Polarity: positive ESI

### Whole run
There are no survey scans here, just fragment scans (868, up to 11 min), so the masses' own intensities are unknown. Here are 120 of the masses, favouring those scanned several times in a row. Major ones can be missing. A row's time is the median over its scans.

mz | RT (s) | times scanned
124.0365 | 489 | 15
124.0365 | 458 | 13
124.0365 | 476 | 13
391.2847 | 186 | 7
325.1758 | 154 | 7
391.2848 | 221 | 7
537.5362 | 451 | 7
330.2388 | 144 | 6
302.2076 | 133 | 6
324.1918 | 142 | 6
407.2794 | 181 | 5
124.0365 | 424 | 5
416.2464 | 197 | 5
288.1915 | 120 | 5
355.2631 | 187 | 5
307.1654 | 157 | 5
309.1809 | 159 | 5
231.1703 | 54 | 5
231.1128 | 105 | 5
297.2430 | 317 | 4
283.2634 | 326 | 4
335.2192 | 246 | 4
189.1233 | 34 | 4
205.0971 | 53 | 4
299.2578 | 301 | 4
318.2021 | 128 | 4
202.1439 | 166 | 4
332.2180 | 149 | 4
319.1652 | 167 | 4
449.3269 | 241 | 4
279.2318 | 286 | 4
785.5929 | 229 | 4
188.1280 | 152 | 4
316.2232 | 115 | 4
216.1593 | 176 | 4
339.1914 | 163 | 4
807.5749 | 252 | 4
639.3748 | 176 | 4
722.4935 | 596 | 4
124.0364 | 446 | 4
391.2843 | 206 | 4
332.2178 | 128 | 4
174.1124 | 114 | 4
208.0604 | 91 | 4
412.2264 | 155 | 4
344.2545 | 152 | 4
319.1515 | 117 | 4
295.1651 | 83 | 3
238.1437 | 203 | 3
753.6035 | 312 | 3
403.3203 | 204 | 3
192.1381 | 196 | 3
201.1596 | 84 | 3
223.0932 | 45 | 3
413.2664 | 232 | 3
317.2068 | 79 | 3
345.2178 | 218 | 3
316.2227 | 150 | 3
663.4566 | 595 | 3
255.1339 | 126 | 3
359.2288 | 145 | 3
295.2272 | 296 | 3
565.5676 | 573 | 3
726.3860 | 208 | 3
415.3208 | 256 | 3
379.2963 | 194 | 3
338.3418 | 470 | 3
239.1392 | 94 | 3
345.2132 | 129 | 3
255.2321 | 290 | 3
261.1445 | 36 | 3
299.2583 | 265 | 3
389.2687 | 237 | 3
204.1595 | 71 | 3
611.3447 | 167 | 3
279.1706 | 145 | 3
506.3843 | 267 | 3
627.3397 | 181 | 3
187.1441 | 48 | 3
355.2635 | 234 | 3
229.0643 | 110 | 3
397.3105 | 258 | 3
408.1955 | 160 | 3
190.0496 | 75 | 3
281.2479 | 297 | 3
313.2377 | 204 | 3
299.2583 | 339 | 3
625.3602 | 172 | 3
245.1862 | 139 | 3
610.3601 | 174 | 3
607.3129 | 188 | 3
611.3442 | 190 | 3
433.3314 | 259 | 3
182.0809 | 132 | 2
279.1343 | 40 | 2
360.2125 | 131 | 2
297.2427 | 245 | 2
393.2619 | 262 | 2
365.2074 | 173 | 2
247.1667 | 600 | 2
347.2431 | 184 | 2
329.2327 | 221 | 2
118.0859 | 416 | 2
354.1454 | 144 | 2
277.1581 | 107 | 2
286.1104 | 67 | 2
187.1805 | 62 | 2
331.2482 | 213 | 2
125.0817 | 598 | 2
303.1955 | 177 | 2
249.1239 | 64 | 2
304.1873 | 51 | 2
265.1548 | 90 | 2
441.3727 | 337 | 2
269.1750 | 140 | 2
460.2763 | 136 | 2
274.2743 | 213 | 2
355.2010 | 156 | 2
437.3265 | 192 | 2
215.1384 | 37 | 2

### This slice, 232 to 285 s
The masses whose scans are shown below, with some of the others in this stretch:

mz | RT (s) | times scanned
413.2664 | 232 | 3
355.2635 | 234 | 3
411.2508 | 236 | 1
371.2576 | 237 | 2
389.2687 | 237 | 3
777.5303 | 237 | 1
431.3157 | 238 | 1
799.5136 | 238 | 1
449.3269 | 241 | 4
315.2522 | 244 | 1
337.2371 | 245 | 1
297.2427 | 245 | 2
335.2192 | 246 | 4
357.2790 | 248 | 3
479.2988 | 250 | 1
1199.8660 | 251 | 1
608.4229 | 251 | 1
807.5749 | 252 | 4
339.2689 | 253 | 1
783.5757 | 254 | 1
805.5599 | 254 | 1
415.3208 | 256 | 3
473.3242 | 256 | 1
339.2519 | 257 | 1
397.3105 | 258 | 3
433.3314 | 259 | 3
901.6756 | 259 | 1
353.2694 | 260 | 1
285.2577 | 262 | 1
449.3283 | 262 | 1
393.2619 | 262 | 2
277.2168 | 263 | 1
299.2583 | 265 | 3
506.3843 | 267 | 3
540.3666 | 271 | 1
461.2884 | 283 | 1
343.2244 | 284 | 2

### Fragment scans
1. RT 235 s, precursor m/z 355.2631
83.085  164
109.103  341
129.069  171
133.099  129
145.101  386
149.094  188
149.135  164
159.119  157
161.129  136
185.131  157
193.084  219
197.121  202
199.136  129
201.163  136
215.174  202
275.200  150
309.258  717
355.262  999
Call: Best ion formula, uncertain: C24H35O2+.

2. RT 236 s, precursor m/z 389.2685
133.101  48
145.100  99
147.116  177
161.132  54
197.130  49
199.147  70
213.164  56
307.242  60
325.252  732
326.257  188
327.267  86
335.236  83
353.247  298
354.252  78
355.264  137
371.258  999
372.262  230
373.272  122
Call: The ion is C24H37O4+. Likely class: Steroids and steroid derivatives.
Peak formulas, by exact mass:
  133.101 C10H13+
  145.100 C11H13+
  147.116 C11H15+
  161.132 C12H17+
  199.147 C15H19+ loss of C9H18O4
  213.164 C16H21+ loss of C8H16O4
  307.242 C23H31+
  325.252 C23H33O+ loss of CH2O2 + H2O
  335.236 C24H31O+ loss of 3 H2O
  353.247 C24H33O2+ loss of 2 H2O
  371.258 C24H35O3+ loss of H2O

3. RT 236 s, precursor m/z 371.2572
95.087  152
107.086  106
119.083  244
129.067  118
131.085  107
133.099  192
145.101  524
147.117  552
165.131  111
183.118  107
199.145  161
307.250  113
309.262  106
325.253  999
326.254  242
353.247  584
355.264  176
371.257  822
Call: The ion is C24H35O3+.
Possible structures for C24H36O4 [M+H-H2O]+ (probability):
  0.42 3,12-Diketocholanic acid, CC(CCC(=O)O)C1CCC2C3CCC4CC(=O)CCC4(C)C3CC(=O)C12C
  0.58 other
Peak formulas, by exact mass:
  107.086 C8H11+
  131.085 C10H11+
  145.101 C11H13+
  147.117 C11H15+
  325.253 C23H33O+ loss of CH2O2
  353.247 C24H33O2+ loss of H2O
  371.257 C24H35O3+ (precursor)

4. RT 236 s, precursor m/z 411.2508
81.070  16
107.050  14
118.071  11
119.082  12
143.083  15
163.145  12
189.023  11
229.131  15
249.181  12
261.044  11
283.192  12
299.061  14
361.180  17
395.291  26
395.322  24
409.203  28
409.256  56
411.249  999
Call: Best ion formula, uncertain: C24H36NaO4+.

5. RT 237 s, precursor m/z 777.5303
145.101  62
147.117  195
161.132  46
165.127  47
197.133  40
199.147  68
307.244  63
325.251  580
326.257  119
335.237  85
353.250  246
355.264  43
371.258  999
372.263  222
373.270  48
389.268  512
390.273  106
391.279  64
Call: The ion is C48H73O8+.
Peak formulas, by exact mass:
  145.101 C11H13+
  147.117 C11H15+
  161.132 C12H17+
  165.127 C11H17O+
  199.147 C15H19+
  325.251 C23H33O+
  335.237 C24H31O+
  355.264 C24H35O2+
  371.258 C24H35O3+
  389.268 C24H37O4+

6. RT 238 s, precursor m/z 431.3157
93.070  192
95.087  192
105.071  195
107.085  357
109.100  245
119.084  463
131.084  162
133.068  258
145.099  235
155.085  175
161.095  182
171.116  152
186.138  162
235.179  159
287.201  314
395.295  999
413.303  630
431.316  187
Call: The ion is C27H43O4+.

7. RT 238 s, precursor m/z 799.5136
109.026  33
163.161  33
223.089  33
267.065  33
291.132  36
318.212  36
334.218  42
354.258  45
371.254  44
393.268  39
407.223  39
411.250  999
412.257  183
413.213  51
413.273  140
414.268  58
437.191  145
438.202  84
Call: The ion is C48H72NaO8+. Likely class: Steroids and steroid derivatives.
Peak formulas, by exact mass:
  411.250 C24H36NaO4+
  413.213 C19H34NaO8+

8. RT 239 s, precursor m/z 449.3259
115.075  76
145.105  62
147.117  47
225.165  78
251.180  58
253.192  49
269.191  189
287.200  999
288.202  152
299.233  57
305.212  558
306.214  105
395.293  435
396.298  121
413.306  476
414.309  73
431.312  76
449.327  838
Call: C27H45O5+; most likely C27H44O5 as [M+H]+. No structure assigned.
Possible structures for C27H44O5 [M+H]+ (probability):
  0.18 Agigenin, CC1CCC2(OC1)OC1CC3C4CC(O)C5CC(O)C(O)CC5(C)C4CCC3(C)C1C2C
  0.06 CC1CCC2(OC1)OC1CC3C4CCC5CC(O)CCC5(C)C4C(O)C(O)C3(C)C1C2C
  0.04 Digitogenin, CC1CCC2(OC1)OC1C(O)C3C4CCC5CC(O)C(O)CC5(C)C4CCC3(C)C1C2C
  0.03 CC1CCC2(OC1)OC1CC3C4CC(O)C5CC(O)CC(O)C5(C)C4CCC3(C)C1C2C
  0.69 other
Peak formulas, by exact mass:
  115.075 C6H11O2+
  147.117 C11H15+
  287.200 C19H27O2+ loss of C8H18O3
  305.212 C19H29O3+ loss of C8H16O2
  395.293 C27H39O2+ loss of 3 H2O
  413.306 C27H41O3+ loss of 2 H2O
  449.327 C27H45O5+ (precursor)

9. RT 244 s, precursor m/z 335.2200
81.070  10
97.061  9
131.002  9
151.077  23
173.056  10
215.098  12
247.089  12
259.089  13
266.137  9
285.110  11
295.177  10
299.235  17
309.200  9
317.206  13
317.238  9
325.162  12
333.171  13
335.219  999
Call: Best ion formula, uncertain: C18H32NaO4+. This scan alone may not settle the call.

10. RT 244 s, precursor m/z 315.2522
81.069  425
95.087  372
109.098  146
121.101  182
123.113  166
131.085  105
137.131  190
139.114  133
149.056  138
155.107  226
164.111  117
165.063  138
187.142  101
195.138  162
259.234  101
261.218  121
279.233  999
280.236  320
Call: C18H35O4+; most likely C18H34O4 as [M+H]+. No structure assigned.

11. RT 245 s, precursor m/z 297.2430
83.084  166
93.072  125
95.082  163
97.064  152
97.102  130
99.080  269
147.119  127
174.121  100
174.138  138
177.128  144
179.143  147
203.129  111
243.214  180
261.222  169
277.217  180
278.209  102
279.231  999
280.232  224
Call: The ion is C18H33O3+.
Peak formulas, by exact mass:
  97.064 C6H9O+
  97.102 C7H13+
  99.080 C6H11O+ loss of C12H22O2
  179.143 C12H19O+ loss of C6H14O2
  261.222 C18H29O+ loss of 2 H2O
  279.231 C18H31O2+ loss of H2O

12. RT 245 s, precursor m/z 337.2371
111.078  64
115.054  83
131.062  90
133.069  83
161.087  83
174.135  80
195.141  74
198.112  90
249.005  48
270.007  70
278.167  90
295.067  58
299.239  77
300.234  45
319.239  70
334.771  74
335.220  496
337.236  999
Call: Best ion formula, uncertain: C20H33O4+.

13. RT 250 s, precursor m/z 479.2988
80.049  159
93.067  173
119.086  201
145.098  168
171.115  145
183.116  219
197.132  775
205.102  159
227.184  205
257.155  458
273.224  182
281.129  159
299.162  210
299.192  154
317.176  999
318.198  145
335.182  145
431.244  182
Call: Fragments with one fitting formula: 119.086 C9H11+, 80.049 C5H6N+.

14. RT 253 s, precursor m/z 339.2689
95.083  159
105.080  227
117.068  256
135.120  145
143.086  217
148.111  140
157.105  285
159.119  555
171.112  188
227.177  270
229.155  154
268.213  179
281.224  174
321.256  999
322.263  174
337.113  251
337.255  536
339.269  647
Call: Fragments with one fitting formula: 143.086 C11H11+.

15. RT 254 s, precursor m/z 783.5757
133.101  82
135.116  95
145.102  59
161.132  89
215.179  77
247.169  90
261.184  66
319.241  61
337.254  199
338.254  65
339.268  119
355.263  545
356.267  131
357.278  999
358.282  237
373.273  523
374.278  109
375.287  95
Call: [M+H]+ of C48H78O8; a weak lead is CC(CCC(=O)O)C1CCC2C3C(O)CC4CC(OC(=O)CCC(C)C5CCC6C7C(O)CC8CC(O)CCC8(C)C7CC(O)C56C)CCC4(C)C3CCC12C or something close to it.
Possible structures for C48H78O8 [M+H]+ (probability):
  0.38 CC(CCC(=O)O)C1CCC2C3C(O)CC4CC(OC(=O)CCC(C)C5CCC6C7C(O)CC8CC(O)CCC8(C)C7CC(O)C56C)CCC4(C)C3CCC12C
  0.10 CC(CCC(=O)OC1CCC2(C)C(C1)CC(O)C1C2CC(O)C2(C)C(C(C)CCC(=O)O)CCC12)C1CCC2C3CCC4CC(O)CCC4(C)C3CC(O)C12C
  0.07 CC(CCC(=O)OC1CCC2(C)C(C1)CC(O)C1C2CC(O)C2(C)C(C(C)CCC(=O)O)CCC12)C1CCC2C3C(O)CC4CC(O)CCC4(C)C3CCC12C
  0.45 other
Peak formulas, by exact mass:
  133.101 C10H13+
  135.116 C10H15+
  161.132 C12H17+
  215.179 C16H23+
  247.169 C16H23O2+
  261.184 C17H25O2+
  319.241 C24H31+
  337.254 C24H33O+
  339.268 C24H35O+
  355.263 C24H35O2+
  357.278 C24H37O2+
  373.273 C24H37O3+

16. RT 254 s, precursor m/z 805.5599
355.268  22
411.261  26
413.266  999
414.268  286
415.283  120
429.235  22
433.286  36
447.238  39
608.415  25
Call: Elutes with scan 15, and together they fit one molecule, C48H78O8, as [M+H]+ there and [M+Na]+ here. [M+Na]+ of C48H78O8; a weak lead is CC(CCC(=O)O)C1CCC2C3C(O)CC4CC(OC(=O)CCC(C)C5CCC6C7C(O)CC8CC(O)CCC8(C)C7CC(O)C56C)CCC4(C)C3CCC12C or something close to it. Another ion of the same compound would help confirm this.
Peak formulas, by exact mass:
  413.266 C24H38NaO4+

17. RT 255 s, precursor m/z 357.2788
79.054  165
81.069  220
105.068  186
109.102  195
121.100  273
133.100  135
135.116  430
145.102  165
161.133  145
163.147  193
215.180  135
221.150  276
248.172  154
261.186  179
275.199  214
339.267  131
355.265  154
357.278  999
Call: The ion is C24H37O2+. May be an in-source fragment.

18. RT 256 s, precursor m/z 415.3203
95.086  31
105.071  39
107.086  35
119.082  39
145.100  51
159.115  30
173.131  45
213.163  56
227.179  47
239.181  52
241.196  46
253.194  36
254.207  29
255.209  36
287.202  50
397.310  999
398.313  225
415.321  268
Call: The ion is C27H43O3+.
Peak formulas, by exact mass:
  145.100 C11H13+
  213.163 C16H21+
  227.179 C17H23+ loss of C10H20O3
  241.196 C18H25+ loss of C9H18O3
  287.202 C19H27O2+ loss of C8H16O
  397.310 C27H41O2+ loss of H2O
  415.321 C27H43O3+ (precursor)

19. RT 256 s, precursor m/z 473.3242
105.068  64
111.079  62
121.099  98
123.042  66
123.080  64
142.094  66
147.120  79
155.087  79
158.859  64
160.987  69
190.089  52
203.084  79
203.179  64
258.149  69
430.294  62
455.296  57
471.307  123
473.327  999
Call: Fragments with one fitting formula: 123.080 C8H11O+.

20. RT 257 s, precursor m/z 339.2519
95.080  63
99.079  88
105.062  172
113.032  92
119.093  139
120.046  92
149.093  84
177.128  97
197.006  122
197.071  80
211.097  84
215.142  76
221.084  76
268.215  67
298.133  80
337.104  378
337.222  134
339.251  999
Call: Best ion formula, uncertain: C18H36NaO4+. Another ion of the same compound would help confirm this.

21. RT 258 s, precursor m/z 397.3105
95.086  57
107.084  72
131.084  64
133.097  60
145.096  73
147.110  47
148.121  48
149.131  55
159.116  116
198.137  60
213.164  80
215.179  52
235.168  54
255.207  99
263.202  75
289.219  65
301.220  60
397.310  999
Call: Best ion formula, uncertain: C27H41O2+.

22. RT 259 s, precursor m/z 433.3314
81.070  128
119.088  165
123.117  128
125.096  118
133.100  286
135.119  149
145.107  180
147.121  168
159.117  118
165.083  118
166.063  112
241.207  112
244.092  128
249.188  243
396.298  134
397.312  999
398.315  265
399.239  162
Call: The ion is C27H45O4+.

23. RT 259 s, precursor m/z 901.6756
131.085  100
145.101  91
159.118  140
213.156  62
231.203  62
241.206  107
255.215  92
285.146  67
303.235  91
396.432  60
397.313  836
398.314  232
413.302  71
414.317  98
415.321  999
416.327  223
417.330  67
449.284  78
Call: The ion is C54H93O10+.

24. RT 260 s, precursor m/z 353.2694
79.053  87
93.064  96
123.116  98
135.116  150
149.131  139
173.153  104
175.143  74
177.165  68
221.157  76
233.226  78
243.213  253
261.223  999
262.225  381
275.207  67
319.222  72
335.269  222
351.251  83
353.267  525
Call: Best ion formula, uncertain: C21H37O4+.

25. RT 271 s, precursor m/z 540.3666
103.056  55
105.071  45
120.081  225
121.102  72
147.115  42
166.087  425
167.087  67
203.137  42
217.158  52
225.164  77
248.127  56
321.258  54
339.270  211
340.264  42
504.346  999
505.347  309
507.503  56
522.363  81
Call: [M+H]+ of C33H49NO5; a weak lead is Phe-DCA, CC(CCC(=O)NC(Cc1ccccc1)C(=O)O)C1CCC2C3CCC4CC(O)CCC4(C)C3CC(O)C12C or something close to it. The call may need more than this one scan.
Possible structures for C33H49NO5 [M+H]+ (probability):
  0.23 Phe-DCA, CC(CCC(=O)NC(Cc1ccccc1)C(=O)O)C1CCC2C3CCC4CC(O)CCC4(C)C3CC(O)C12C
  0.05 Phenylalanine conjugated chenodeoxycholic acid, CC(CCC(=O)NC(Cc1ccccc1)C(=O)O)C1CCC2C3C(O)CC4CC(O)CCC4(C)C3CCC12C
  0.72 other
Peak formulas, by exact mass:
  105.071 C8H9+
  120.081 C8H10N+
  121.102 C9H13+
  217.158 C15H21O+
  225.164 C17H21+
  321.258 C24H33+
  340.264 C23H34NO+
  504.346 C33H46NO3+ loss of 2 H2O

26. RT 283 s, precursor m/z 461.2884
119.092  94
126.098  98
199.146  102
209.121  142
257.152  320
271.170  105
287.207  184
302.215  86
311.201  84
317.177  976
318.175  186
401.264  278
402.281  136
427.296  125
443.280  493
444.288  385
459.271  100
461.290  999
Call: No annotation.

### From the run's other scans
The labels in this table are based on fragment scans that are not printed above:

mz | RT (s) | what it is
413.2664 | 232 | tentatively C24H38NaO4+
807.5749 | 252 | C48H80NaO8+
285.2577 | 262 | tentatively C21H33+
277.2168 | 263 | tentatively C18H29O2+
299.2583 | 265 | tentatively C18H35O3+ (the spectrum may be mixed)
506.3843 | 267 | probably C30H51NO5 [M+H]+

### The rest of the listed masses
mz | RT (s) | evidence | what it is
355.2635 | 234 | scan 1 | tentatively C24H35O2+
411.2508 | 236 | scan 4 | tentatively C24H36NaO4+
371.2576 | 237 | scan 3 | C24H35O3+
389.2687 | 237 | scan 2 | C24H37O4+
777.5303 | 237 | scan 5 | C48H73O8+
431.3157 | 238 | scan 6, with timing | probably [M+H-H2O]+ of the molecule that gives 449.3269 (C27H44O5)
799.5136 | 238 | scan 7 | C48H72NaO8+
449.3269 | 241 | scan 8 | probably C27H44O5 [M+H]+
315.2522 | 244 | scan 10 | probably C18H34O4 [M+H]+
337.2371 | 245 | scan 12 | tentatively C20H33O4+
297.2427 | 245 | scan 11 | C18H33O3+
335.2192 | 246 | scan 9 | tentatively C18H32NaO4+
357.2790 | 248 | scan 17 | probably C24H37O2+
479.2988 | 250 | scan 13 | unlabelled
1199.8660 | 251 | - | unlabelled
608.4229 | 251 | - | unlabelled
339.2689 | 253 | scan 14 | unlabelled
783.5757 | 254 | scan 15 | tentatively CC(CCC(=O)O)C1CCC2C3C(O)CC4CC(OC(=O)CCC(C)C5CCC6C7C(O)CC8CC(O)CCC8(C)C7CC(O)C56C)CCC4(C)C3CCC12C or an isomer, C48H78O8 [M+H]+
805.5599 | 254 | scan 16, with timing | probably [M+Na]+ of the molecule that gives 783.5757 (C48H78O8)
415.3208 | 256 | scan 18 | C27H43O3+
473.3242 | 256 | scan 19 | unlabelled
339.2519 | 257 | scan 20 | tentatively C18H36NaO4+
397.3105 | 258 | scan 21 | tentatively C27H41O2+
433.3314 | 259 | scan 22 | probably C27H45O4+
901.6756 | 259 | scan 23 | probably C54H93O10+
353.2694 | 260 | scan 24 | tentatively C21H37O4+
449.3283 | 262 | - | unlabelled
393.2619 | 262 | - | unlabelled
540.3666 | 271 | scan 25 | tentatively Phe-DCA or an isomer, C33H49NO5 [M+H]+
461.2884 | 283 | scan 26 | unlabelled
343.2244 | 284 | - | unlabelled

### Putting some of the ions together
- At 241 s, 2 masses probably come from one molecule, C27H44O5: 449.3269 [M+H]+ and 431.3157 [M+H-H2O]+.
- At 254 s, 2 masses probably come from one molecule, tentatively CC(CCC(=O)O)C1CCC2C3C(O)CC4CC(OC(=O)CCC(C)C5CCC6C7C(O)CC8CC(O)CCC8(C)C7CC(O)C56C)CCC4(C)C3CCC12C or an isomer (C48H78O8): 783.5757 [M+H]+ and 805.5599 [M+Na]+.